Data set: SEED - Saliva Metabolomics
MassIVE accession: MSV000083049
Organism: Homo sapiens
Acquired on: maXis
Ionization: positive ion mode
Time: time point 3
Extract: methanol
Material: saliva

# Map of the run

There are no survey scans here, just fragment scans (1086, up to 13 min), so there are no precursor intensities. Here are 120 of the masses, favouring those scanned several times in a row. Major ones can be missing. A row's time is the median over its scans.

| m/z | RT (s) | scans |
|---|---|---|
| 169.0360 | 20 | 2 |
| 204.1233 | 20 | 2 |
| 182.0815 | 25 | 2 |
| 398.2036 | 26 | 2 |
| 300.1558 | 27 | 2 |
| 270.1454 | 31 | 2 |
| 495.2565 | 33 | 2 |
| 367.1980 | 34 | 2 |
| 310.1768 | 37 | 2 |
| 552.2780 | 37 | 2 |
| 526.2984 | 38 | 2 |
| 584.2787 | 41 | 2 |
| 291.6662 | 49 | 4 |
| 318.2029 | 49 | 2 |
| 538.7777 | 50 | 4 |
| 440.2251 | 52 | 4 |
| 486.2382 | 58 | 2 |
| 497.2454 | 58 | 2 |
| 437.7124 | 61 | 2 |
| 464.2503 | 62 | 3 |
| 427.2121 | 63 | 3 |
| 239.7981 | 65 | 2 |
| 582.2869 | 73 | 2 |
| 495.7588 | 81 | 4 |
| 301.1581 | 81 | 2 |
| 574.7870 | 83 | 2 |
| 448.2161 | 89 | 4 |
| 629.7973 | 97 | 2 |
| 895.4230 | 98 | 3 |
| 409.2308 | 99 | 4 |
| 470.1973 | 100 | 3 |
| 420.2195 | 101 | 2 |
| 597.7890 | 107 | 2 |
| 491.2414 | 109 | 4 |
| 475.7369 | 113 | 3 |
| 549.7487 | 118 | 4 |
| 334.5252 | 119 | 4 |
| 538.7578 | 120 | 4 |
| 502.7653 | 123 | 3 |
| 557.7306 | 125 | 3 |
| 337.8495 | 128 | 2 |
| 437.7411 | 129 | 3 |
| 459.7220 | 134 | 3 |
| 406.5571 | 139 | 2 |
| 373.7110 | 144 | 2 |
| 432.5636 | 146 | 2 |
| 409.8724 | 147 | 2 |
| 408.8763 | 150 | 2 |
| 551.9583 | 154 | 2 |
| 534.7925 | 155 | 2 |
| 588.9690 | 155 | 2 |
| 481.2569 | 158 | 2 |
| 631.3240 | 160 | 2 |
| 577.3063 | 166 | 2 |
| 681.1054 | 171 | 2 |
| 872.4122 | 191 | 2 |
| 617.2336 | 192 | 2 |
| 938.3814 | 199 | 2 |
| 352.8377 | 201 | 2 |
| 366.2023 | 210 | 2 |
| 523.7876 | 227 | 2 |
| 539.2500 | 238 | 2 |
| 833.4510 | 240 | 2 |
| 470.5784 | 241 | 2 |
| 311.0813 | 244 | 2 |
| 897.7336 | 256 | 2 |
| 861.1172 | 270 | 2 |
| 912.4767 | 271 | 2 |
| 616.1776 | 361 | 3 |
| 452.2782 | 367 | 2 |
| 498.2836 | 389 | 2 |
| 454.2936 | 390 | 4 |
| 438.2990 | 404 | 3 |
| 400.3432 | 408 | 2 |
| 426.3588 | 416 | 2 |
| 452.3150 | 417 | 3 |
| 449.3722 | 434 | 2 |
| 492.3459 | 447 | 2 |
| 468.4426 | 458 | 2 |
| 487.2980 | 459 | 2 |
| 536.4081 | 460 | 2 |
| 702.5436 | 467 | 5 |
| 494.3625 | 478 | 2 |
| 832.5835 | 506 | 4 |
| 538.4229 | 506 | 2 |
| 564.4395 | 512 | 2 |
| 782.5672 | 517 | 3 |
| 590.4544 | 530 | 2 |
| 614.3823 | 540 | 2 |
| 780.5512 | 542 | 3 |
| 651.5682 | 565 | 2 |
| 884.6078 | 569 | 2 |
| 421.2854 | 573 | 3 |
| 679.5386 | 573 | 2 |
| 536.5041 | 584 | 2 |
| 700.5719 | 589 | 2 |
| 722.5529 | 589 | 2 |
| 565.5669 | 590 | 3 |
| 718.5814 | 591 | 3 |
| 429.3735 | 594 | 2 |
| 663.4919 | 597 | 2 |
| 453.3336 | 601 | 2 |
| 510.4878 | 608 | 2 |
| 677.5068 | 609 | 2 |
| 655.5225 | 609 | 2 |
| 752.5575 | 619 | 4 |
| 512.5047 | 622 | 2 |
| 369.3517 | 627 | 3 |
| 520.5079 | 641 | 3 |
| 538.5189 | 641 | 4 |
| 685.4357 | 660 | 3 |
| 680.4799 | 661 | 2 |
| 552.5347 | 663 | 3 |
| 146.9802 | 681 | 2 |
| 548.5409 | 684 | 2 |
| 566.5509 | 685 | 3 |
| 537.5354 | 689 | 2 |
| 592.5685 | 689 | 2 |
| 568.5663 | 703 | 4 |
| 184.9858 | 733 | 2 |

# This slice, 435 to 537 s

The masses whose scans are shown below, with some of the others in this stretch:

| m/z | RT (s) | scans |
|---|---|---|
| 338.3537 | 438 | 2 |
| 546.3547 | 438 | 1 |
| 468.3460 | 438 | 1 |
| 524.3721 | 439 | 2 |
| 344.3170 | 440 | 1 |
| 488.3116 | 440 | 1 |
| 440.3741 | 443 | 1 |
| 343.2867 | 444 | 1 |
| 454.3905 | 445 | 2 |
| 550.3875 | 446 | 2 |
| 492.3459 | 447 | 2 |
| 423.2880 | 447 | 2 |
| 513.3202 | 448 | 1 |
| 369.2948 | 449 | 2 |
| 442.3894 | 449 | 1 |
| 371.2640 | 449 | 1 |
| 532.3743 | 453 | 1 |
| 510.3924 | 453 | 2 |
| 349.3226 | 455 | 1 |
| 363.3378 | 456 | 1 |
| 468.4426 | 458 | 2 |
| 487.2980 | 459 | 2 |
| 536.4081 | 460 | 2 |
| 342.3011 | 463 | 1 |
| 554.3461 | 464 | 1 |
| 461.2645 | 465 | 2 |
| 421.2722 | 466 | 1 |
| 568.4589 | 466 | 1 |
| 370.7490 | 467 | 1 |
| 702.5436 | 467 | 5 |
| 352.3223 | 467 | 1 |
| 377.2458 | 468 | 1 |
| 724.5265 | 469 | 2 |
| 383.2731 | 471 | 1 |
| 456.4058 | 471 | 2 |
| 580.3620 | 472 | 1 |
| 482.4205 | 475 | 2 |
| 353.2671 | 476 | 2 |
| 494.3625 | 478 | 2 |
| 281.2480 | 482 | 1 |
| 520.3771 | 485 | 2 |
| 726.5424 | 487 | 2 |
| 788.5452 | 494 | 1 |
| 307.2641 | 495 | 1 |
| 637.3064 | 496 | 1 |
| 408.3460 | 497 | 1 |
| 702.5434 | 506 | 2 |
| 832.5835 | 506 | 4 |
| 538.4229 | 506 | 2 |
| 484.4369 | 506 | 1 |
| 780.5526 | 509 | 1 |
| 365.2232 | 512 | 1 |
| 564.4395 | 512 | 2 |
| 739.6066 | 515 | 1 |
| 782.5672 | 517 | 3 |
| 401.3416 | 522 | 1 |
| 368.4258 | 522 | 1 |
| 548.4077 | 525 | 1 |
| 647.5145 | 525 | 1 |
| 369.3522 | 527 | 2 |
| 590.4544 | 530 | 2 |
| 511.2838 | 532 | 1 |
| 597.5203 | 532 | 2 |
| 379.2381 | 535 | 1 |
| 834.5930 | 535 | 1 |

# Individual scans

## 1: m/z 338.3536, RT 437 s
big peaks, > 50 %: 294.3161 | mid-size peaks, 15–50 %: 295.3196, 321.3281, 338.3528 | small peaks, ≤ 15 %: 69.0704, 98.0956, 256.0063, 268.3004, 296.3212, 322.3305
Likely formula C21H43N3 ([M+H]+, ion C21H44N3+). Estimated probability 0.74.
Chance of each structure for C21H43N3 [M+H]+: CCCCCCCCC=CCCCCCCCCNC(C)C(=N)N (in silico) (14%); something else (86%)
Peak assignments: 268.3004 C18H38N+; 294.3161 C20H40N+; 321.3281 C21H41N2+; 338.3528 C21H44N3+ precursor

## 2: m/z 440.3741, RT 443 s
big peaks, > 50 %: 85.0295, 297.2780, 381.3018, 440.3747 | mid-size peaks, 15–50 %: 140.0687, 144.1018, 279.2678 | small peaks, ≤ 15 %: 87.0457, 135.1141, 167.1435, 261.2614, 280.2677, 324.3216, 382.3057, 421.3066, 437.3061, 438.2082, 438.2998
[M+H]+ of CAR 19:1, C26H49NO4 (rule-based lipid annotation).
Peak assignments: 85.0295 C4H5O2+; 144.1018 C7H14NO2+; 167.1435 C11H19O+; 279.2678 C19H35O+; 297.2780 C19H37O2+; 381.3018 C23H41O4+; 440.3747 C26H50NO4+ precursor

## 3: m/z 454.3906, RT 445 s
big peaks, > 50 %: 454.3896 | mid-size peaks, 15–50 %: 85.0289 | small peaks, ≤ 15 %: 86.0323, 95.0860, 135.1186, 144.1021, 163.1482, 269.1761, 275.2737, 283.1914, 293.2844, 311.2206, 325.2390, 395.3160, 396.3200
[M+H]+ of CAR 20:1, C27H51NO4 (rule-based lipid annotation). The chain is known only by its carbons and double bonds.
Peak assignments: 85.0289 C4H5O2+; 144.1021 C7H14NO2+; 283.1914 C16H27O4+; 311.2206 C18H31O4+; 325.2390 C19H33O4+; 395.3160 C24H43O4+; 454.3896 C27H52NO4+ precursor

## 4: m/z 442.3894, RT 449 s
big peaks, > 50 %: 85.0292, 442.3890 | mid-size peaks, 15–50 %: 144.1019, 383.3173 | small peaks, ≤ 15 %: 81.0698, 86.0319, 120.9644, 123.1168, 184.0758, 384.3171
Level 3: CAR 19:0 | C26H51NO4 | [M+H]+. Branching and the place of the chain on the backbone are not determined.
Peak assignments: 85.0292 C4H5O2+; 123.1168 C9H15+; 144.1019 C7H14NO2+; 383.3173 C23H43O4+; 442.3890 C26H52NO4+ precursor

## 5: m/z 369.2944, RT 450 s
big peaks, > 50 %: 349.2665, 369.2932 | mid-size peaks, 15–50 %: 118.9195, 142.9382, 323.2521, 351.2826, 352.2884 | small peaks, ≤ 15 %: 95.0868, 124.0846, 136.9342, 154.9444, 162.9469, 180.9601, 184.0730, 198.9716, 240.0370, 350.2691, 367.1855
Precursor loses H2O to 351.2826, C2H6O to 323.2521. Low-mass fragments fit 95.0868 C7H11+.

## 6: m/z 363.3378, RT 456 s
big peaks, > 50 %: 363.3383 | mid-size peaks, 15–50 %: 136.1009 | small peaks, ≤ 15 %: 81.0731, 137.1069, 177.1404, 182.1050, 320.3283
Ranked ion formulas (unconfirmed): C23H43N2O+, score 0.27.

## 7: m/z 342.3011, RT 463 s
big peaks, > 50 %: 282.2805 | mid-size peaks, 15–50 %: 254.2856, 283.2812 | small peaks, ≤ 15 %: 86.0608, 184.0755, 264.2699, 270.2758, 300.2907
Ion formula C20H40NO3+; adduct and structure open. Estimated probability 1.00.
Chance of each structure: CCCCCCCCCCCCCCCC(=O)C(CO)NC(C)=O as [M+H]+ (in silico) (16%); [(2S,3S,4R)-2-amino-3,4-dihydroxyoctadecyl] acetate, CCCCCCCCCCCCCCC(O)C(O)C(N)COC(C)=O as [M+H-H2O]+ (4%); something else (80%)
Peak assignments: 86.0608 C4H8NO+; 254.2856 C17H36N+; 264.2699 C18H34N+; 282.2805 C18H36NO+; 300.2907 C18H38NO2+

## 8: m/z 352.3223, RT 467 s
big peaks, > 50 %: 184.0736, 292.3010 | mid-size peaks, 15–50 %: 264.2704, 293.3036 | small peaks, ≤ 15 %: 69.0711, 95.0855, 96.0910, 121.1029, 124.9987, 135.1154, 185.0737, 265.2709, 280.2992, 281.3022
Precursor loses C2H4O2 to 292.3010. Low-mass fragments fit 69.0711 C5H9+.

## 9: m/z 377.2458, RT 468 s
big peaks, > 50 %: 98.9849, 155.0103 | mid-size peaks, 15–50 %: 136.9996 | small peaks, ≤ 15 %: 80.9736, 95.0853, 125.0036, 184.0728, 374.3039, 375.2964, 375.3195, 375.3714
Ion formula probably C19H38O5P+. Estimated probability 0.53.
Peak assignments: 95.0853 C7H11+; 98.9849 H4O4P+; 136.9996 C3H6O4P+; 155.0103 C3H8O5P+

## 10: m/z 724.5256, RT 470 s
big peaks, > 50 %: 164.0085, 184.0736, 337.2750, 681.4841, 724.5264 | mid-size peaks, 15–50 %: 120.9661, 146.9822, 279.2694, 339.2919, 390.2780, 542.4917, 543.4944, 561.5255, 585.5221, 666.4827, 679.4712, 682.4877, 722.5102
Ion formula C39H76NNaO7P+; adduct and structure open. Estimated probability 0.90.
Peak assignments: 146.9822 C2H5NaO4P+; 164.0085 C2H8NNaO4P+; 279.2694 C19H35O+; 337.2750 C21H37O3+; 339.2919 C21H39O3+; 585.5221 C37H70NaO3+; 679.4712 C37H69NaO7P+; 681.4841 C37H71NaO7P+; 724.5264 C39H76NNaO7P+ precursor

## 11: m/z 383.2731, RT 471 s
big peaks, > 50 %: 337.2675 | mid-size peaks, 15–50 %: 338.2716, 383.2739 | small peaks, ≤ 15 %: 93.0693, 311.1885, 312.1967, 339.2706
Precursor loses CH2O2 to 337.2675. Ranked ion formulas (unconfirmed): C21H39N2O2S+, score 0.13.

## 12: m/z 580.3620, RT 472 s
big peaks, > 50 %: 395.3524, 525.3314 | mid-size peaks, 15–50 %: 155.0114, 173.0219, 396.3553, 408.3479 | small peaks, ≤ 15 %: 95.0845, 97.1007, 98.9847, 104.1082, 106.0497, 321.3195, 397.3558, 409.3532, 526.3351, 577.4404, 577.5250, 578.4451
Likely formula C28H54NO9P ([M+H]+, ion C28H55NO9P+). Estimated probability 0.95. Class: Glycerophospholipids.
Peak assignments: 97.1007 C7H13+; 98.9847 H4O4P+; 104.1082 C5H14NO+; 106.0497 C3H8NO3+; 155.0114 C3H8O5P+; 173.0219 C3H10O6P+; 395.3524 C25H47O3+; 408.3479 C25H46NO3+

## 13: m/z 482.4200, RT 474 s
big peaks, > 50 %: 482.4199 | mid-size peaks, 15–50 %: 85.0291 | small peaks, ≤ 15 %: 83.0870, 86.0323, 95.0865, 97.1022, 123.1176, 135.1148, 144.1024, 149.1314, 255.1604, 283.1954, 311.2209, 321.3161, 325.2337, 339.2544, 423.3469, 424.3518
Lipid: CAR 22:1 (C29H55NO4, [M+H]+). The chain is known only by its carbons and double bonds.
Peak assignments: 85.0291 C4H5O2+; 95.0865 C7H11+; 97.1022 C7H13+; 144.1024 C7H14NO2+; 255.1604 C14H23O4+; 321.3161 C22H41O+; 423.3469 C26H47O4+; 482.4199 C29H56NO4+ precursor

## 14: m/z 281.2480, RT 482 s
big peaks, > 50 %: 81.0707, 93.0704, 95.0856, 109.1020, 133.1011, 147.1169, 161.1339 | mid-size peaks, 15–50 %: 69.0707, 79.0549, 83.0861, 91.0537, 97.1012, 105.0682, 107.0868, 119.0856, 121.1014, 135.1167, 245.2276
A weak lead: FA 18:1;O, C18H34O3, [M+H-H2O]+. Estimated probability 0.55.
Peak assignments: 69.0707 C5H9+; 79.0549 C6H7+; 81.0707 C6H9+; 83.0861 C6H11+; 91.0537 C7H7+; 93.0704 C7H9+; 95.0856 C7H11+; 97.1012 C7H13+; 107.0868 C8H11+; 109.1020 C8H13+; 119.0856 C9H11+; 121.1014 C9H13+; 133.1011 C10H13+; 135.1167 C10H15+; 147.1169 C11H15+; 245.2276 C18H29+

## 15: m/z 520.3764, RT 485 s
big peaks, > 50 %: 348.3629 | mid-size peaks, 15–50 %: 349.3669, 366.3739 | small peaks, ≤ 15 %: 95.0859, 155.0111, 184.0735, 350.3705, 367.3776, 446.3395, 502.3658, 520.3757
Likely the lipid LPE O-22:2 (C27H54NO6P, [M+H]+). Estimated probability 0.88.
Peak assignments: 155.0111 C3H8O5P+; 184.0735 C5H15NO4P+; 348.3629 C24H46N+; 366.3739 C24H48NO+; 446.3395 C24H49NO4P+; 502.3658 C27H53NO5P+; 520.3757 C27H55NO6P+ precursor

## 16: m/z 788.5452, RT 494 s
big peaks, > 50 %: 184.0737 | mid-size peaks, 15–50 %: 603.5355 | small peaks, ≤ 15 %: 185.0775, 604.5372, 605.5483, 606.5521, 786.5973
Likely formula C42H78NO10P ([M+H]+, ion C42H79NO10P+). Estimated probability 0.99.
Peak assignments: 184.0737 C5H15NO4P+; 603.5355 C39H71O4+; 605.5483 C39H73O4+

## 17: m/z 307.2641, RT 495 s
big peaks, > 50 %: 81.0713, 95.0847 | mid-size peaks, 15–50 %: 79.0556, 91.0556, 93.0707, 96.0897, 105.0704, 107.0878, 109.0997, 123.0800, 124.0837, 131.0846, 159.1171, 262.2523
Ion formula C20H35O2+; adduct and structure open. Estimated probability 1.00.
Peak assignments: 79.0556 C6H7+; 91.0556 C7H7+; 93.0707 C7H9+; 95.0847 C7H11+; 105.0704 C8H9+; 123.0800 C8H11O+; 159.1171 C12H15+

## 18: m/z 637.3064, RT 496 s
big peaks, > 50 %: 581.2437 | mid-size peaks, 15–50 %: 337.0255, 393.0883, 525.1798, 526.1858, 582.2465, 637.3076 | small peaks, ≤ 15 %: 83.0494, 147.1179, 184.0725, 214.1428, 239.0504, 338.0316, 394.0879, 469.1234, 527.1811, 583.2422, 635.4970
Ion formula probably C33H51O8P2+. Estimated probability 0.58.
Chance of each structure for C33H50O8P2 [M+H]+: CC(C)(C)c1ccc(OP2(=O)OCC3(CO2)COP(=O)(Oc2ccc(C(C)(C)C)cc2C(C)(C)C)OC3)c(C(C)(C)C)c1 (47%); something else (53%)
Peak assignments: 83.0494 C5H7O+; 147.1179 C11H15+; 393.0883 C15H23O8P2+; 525.1798 C25H35O8P2+; 581.2437 C29H43O8P2+; 637.3076 C33H51O8P2+ precursor

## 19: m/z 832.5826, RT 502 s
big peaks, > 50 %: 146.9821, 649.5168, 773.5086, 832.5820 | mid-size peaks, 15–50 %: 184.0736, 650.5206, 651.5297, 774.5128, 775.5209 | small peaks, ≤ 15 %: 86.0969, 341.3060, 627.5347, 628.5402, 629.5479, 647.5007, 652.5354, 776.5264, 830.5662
Ion formula probably C46H84NNaO8P+. Estimated probability 0.61.
Peak assignments: 86.0969 C5H12N+; 146.9821 C2H5NaO4P+; 341.3060 C21H41O3+; 773.5086 C43H75NaO8P+; 832.5820 C46H84NNaO8P+ precursor

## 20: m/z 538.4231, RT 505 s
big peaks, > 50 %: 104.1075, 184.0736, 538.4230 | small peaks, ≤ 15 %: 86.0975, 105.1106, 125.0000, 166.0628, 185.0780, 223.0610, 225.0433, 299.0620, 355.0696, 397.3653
Likely formula C28H60NO6P ([M+H]+, ion C28H61NO6P+). Estimated probability 0.85.
Peak assignments: 86.0975 C5H12N+; 104.1075 C5H14NO+; 125.0000 C2H6O4P+; 166.0628 C5H13NO3P+; 184.0736 C5H15NO4P+; 538.4230 C28H61NO6P+ precursor

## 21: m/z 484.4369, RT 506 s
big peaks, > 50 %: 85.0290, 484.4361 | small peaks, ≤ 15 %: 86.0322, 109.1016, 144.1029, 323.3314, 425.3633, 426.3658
[M+H]+ of CAR 22:0, C29H57NO4 (rule-based lipid annotation). The spectrum gives chain length, not branching or attachment site.
Peak assignments: 85.0290 C4H5O2+; 144.1029 C7H14NO2+; 425.3633 C26H49O4+; 484.4361 C29H58NO4+ precursor

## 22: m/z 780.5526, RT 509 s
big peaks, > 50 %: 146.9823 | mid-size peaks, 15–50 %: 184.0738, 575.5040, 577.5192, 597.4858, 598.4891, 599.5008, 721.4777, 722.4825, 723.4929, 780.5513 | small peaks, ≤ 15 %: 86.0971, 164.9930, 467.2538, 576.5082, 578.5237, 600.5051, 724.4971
A weak lead: PC 34:2, C42H80NO8P, [M+Na]+. Estimated probability 0.59.
Peak assignments: 86.0971 C5H12N+; 146.9823 C2H5NaO4P+; 164.9930 C2H7NaO5P+; 721.4777 C39H71NaO8P+; 723.4929 C39H73NaO8P+; 780.5513 C42H80NNaO8P+ precursor

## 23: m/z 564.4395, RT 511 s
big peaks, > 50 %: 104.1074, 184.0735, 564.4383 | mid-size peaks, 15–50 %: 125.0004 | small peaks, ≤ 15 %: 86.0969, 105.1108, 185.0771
A weak lead: LPC O-22:1, C30H62NO6P, [M+H]+. Estimated probability 0.94.
Peak assignments: 86.0969 C5H12N+; 104.1074 C5H14NO+; 125.0004 C2H6O4P+; 184.0735 C5H15NO4P+; 564.4383 C30H63NO6P+ precursor

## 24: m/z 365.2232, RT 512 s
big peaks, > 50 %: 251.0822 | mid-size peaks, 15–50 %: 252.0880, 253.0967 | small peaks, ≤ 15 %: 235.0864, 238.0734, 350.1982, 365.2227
[M+H]+ of C23H28N2O2; a weak lead is 1-(methylamino)-4-(octylamino)anthracene-9,10-dione, CCCCCCCCNc1ccc(NC)c2c1C(=O)c1ccccc1C2=O or something close to it. Estimated probability 0.52. Class: Anthracenes.
Chance of each structure for C23H28N2O2 [M+H]+: 1-(methylamino)-4-(octylamino)anthracene-9,10-dione, CCCCCCCCNc1ccc(NC)c2c1C(=O)c1ccccc1C2=O (35%); 1-(2-ethylhexylamino)-4-(methylamino)anthracene-9,10-dione, CCCCC(CC)CNc1ccc(NC)c2c1C(=O)c1ccccc1C2=O (20%); something else (45%)
Peak assignments: 235.0864 C15H11N2O+; 251.0822 C15H11N2O2+; 253.0967 C15H13N2O2+; 350.1982 C22H26N2O2+•; 365.2227 C23H29N2O2+ precursor

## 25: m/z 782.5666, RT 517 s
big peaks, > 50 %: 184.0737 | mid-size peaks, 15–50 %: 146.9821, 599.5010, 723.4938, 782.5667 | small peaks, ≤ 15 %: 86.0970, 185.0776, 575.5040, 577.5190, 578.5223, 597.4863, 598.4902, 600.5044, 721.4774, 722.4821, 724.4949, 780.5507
Ion formula probably C42H82NNaO8P+. Estimated probability 0.64.
Peak assignments: 86.0970 C5H12N+; 146.9821 C2H5NaO4P+; 723.4938 C39H73NaO8P+; 782.5667 C42H82NNaO8P+ precursor

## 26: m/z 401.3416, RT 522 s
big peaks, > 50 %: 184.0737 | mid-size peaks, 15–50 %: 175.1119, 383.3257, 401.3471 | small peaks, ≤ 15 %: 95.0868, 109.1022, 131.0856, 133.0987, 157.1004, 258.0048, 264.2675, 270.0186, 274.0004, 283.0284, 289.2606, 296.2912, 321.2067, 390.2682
Low-mass fragments fit 131.0856 C10H11+, 109.1022 C8H13+, 95.0868 C7H11+.

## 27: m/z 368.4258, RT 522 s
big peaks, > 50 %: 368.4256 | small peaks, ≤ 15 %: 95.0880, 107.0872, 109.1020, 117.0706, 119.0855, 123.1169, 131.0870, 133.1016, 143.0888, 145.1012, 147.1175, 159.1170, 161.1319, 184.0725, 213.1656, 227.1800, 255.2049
Low-mass fragments fit 159.1170 C12H15+, 147.1175 C11H15+, 145.1012 C11H13+, 133.1016 C10H13+, 131.0870 C10H11+, 123.1169 C9H15+, 119.0855 C9H11+, 117.0706 C9H9+, 109.1020 C8H13+. Ranked ion formulas (unconfirmed): C25H54N+, score 0.58.

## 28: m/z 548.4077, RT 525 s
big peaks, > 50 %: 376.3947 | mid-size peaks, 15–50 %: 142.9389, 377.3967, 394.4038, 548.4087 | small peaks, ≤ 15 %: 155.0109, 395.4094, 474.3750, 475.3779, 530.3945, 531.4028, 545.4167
Likely the lipid LPE O-24:2 (C29H58NO6P, [M+H]+). Estimated probability 0.79.
Peak assignments: 155.0109 C3H8O5P+; 376.3947 C26H50N+; 394.4038 C26H52NO+; 474.3750 C26H53NO4P+; 530.3945 C29H57NO5P+; 548.4087 C29H59NO6P+ precursor

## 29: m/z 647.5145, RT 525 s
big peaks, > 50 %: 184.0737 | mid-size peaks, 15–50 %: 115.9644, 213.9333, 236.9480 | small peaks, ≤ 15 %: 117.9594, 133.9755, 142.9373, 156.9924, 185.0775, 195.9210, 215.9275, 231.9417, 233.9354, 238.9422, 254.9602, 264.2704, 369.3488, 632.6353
Lipid: SM 30:1;O2 (C35H71N2O6P, [M+H]+).
Peak assignments: 156.9924 C5H4NO3P+•; 184.0737 C5H15NO4P+; 264.2704 C18H34N+; 369.3488 C22H45N2O2+

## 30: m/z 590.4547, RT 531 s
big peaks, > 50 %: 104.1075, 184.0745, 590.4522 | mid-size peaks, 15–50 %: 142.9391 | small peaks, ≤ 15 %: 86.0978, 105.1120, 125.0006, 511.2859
A weak lead: LPC O-24:2, C32H64NO6P, [M+H]+. Estimated probability 0.58.
Peak assignments: 86.0978 C5H12N+; 104.1075 C5H14NO+; 125.0006 C2H6O4P+; 184.0745 C5H15NO4P+; 590.4522 C32H65NO6P+ precursor

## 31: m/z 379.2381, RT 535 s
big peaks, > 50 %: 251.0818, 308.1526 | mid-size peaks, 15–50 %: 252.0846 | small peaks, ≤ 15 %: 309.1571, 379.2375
[M+H]+ of C24H30N2O2; best candidate, uncertain: 1,4-bis(pentylamino)anthracene-9,10-dione, CCCCCNc1ccc(NCCCCC)c2c1C(=O)c1ccccc1C2=O. Estimated probability 0.51.
Chance of each structure for C24H30N2O2 [M+H]+: 1,4-bis(pentylamino)anthracene-9,10-dione, CCCCCNc1ccc(NCCCCC)c2c1C(=O)c1ccccc1C2=O (51%); 1,4-bis(3-methylbutylamino)anthracene-9,10-dione, CC(C)CCNc1ccc(NCCC(C)C)c2c1C(=O)c1ccccc1C2=O (10%); something else (39%)
Peak assignments: 251.0818 C15H11N2O2+; 308.1526 C19H20N2O2+•; 379.2375 C24H31N2O2+ precursor

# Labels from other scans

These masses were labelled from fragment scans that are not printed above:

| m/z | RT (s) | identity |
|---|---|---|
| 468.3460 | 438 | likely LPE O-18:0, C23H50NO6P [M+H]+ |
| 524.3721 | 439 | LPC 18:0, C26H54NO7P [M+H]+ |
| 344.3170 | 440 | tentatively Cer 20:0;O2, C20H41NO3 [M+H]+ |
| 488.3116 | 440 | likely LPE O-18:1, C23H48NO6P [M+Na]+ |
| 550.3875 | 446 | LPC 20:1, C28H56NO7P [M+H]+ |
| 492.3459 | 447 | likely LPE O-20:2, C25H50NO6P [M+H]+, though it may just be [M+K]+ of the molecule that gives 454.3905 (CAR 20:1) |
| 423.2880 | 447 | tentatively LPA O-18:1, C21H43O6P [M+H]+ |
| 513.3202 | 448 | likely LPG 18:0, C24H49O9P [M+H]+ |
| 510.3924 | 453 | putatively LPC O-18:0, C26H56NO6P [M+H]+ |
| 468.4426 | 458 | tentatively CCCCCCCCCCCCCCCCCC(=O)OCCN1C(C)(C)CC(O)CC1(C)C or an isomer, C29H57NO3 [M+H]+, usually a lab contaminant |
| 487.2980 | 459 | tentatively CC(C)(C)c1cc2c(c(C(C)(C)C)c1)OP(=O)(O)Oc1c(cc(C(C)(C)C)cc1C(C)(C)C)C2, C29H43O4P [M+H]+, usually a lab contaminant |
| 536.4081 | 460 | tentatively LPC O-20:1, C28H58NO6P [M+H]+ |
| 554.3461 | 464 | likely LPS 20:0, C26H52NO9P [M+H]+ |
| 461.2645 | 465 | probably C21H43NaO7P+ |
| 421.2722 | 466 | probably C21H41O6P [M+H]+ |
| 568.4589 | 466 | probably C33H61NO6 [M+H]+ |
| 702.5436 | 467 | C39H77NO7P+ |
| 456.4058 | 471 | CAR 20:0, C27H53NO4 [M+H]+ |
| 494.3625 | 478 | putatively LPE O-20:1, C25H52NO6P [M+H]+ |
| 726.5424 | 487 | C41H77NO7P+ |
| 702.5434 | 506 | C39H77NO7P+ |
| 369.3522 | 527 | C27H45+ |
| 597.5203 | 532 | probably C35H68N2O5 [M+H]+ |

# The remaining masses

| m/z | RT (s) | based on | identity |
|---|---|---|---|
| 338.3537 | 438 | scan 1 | probably C21H43N3 [M+H]+ |
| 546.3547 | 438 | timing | probably [M+Na]+ of the molecule that gives 524.3721 (LPC 18:0) |
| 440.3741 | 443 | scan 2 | CAR 19:1, C26H49NO4 [M+H]+ |
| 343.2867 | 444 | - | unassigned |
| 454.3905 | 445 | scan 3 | CAR 20:1, C27H51NO4 [M+H]+ |
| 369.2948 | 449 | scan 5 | unassigned |
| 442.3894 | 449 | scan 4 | CAR 19:0, C26H51NO4 [M+H]+ |
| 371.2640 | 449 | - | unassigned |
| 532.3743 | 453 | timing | probably [M+Na]+ of the molecule that gives 510.3924 (putatively LPC O-18:0) |
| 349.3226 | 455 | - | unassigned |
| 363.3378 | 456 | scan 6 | unassigned |
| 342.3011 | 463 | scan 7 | C20H40NO3+ |
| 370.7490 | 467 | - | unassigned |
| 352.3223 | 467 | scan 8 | unassigned |
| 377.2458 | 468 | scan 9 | tentatively C19H38O5P+ |
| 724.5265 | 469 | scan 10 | C39H76NNaO7P+ |
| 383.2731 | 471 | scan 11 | unassigned |
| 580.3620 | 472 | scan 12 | probably C28H54NO9P [M+H]+ |
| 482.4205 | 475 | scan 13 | CAR 22:1, C29H55NO4 [M+H]+ |
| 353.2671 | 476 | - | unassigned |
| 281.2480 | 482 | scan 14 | tentatively FA 18:1;O, C18H34O3 [M+H-H2O]+ |
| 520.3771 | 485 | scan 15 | likely LPE O-22:2, C27H54NO6P [M+H]+ |
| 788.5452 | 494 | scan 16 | probably C42H78NO10P [M+H]+ |
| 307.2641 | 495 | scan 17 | C20H35O2+ |
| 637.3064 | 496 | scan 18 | tentatively C33H51O8P2+ |
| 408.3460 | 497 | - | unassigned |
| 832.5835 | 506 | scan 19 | tentatively C46H84NNaO8P+ |
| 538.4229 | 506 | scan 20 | probably C28H60NO6P [M+H]+ |
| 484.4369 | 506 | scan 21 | CAR 22:0, C29H57NO4 [M+H]+ |
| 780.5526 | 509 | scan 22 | tentatively PC 34:2, C42H80NO8P [M+Na]+ |
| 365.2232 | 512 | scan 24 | tentatively 1-(methylamino)-4-(octylamino)anthracene-9,10-dione or an isomer, C23H28N2O2 [M+H]+, usually a lab contaminant |
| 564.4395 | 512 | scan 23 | tentatively LPC O-22:1, C30H62NO6P [M+H]+ |
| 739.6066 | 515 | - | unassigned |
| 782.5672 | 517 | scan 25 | tentatively C42H82NNaO8P+ |
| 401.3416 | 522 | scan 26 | unassigned |
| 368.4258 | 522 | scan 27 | unassigned |
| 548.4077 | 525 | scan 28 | likely LPE O-24:2, C29H58NO6P [M+H]+ |
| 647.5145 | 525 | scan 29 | SM 30:1;O2, C35H71N2O6P [M+H]+ |
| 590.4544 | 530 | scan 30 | tentatively LPC O-24:2, C32H64NO6P [M+H]+ |
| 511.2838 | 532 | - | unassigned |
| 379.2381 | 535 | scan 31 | tentatively 1,4-bis(pentylamino)anthracene-9,10-dione, C24H30N2O2 [M+H]+, usually a lab contaminant |
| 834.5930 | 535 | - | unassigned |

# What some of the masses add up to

- At 439 s, 2 masses probably come from one molecule, LPC 18:0 (C26H54NO7P): 524.3721 [M+H]+ and 546.3547 [M+Na]+.
- At 453 s, 2 masses probably come from one molecule, putatively LPC O-18:0 (C26H56NO6P): 510.3924 [M+H]+ and 532.3743 [M+Na]+.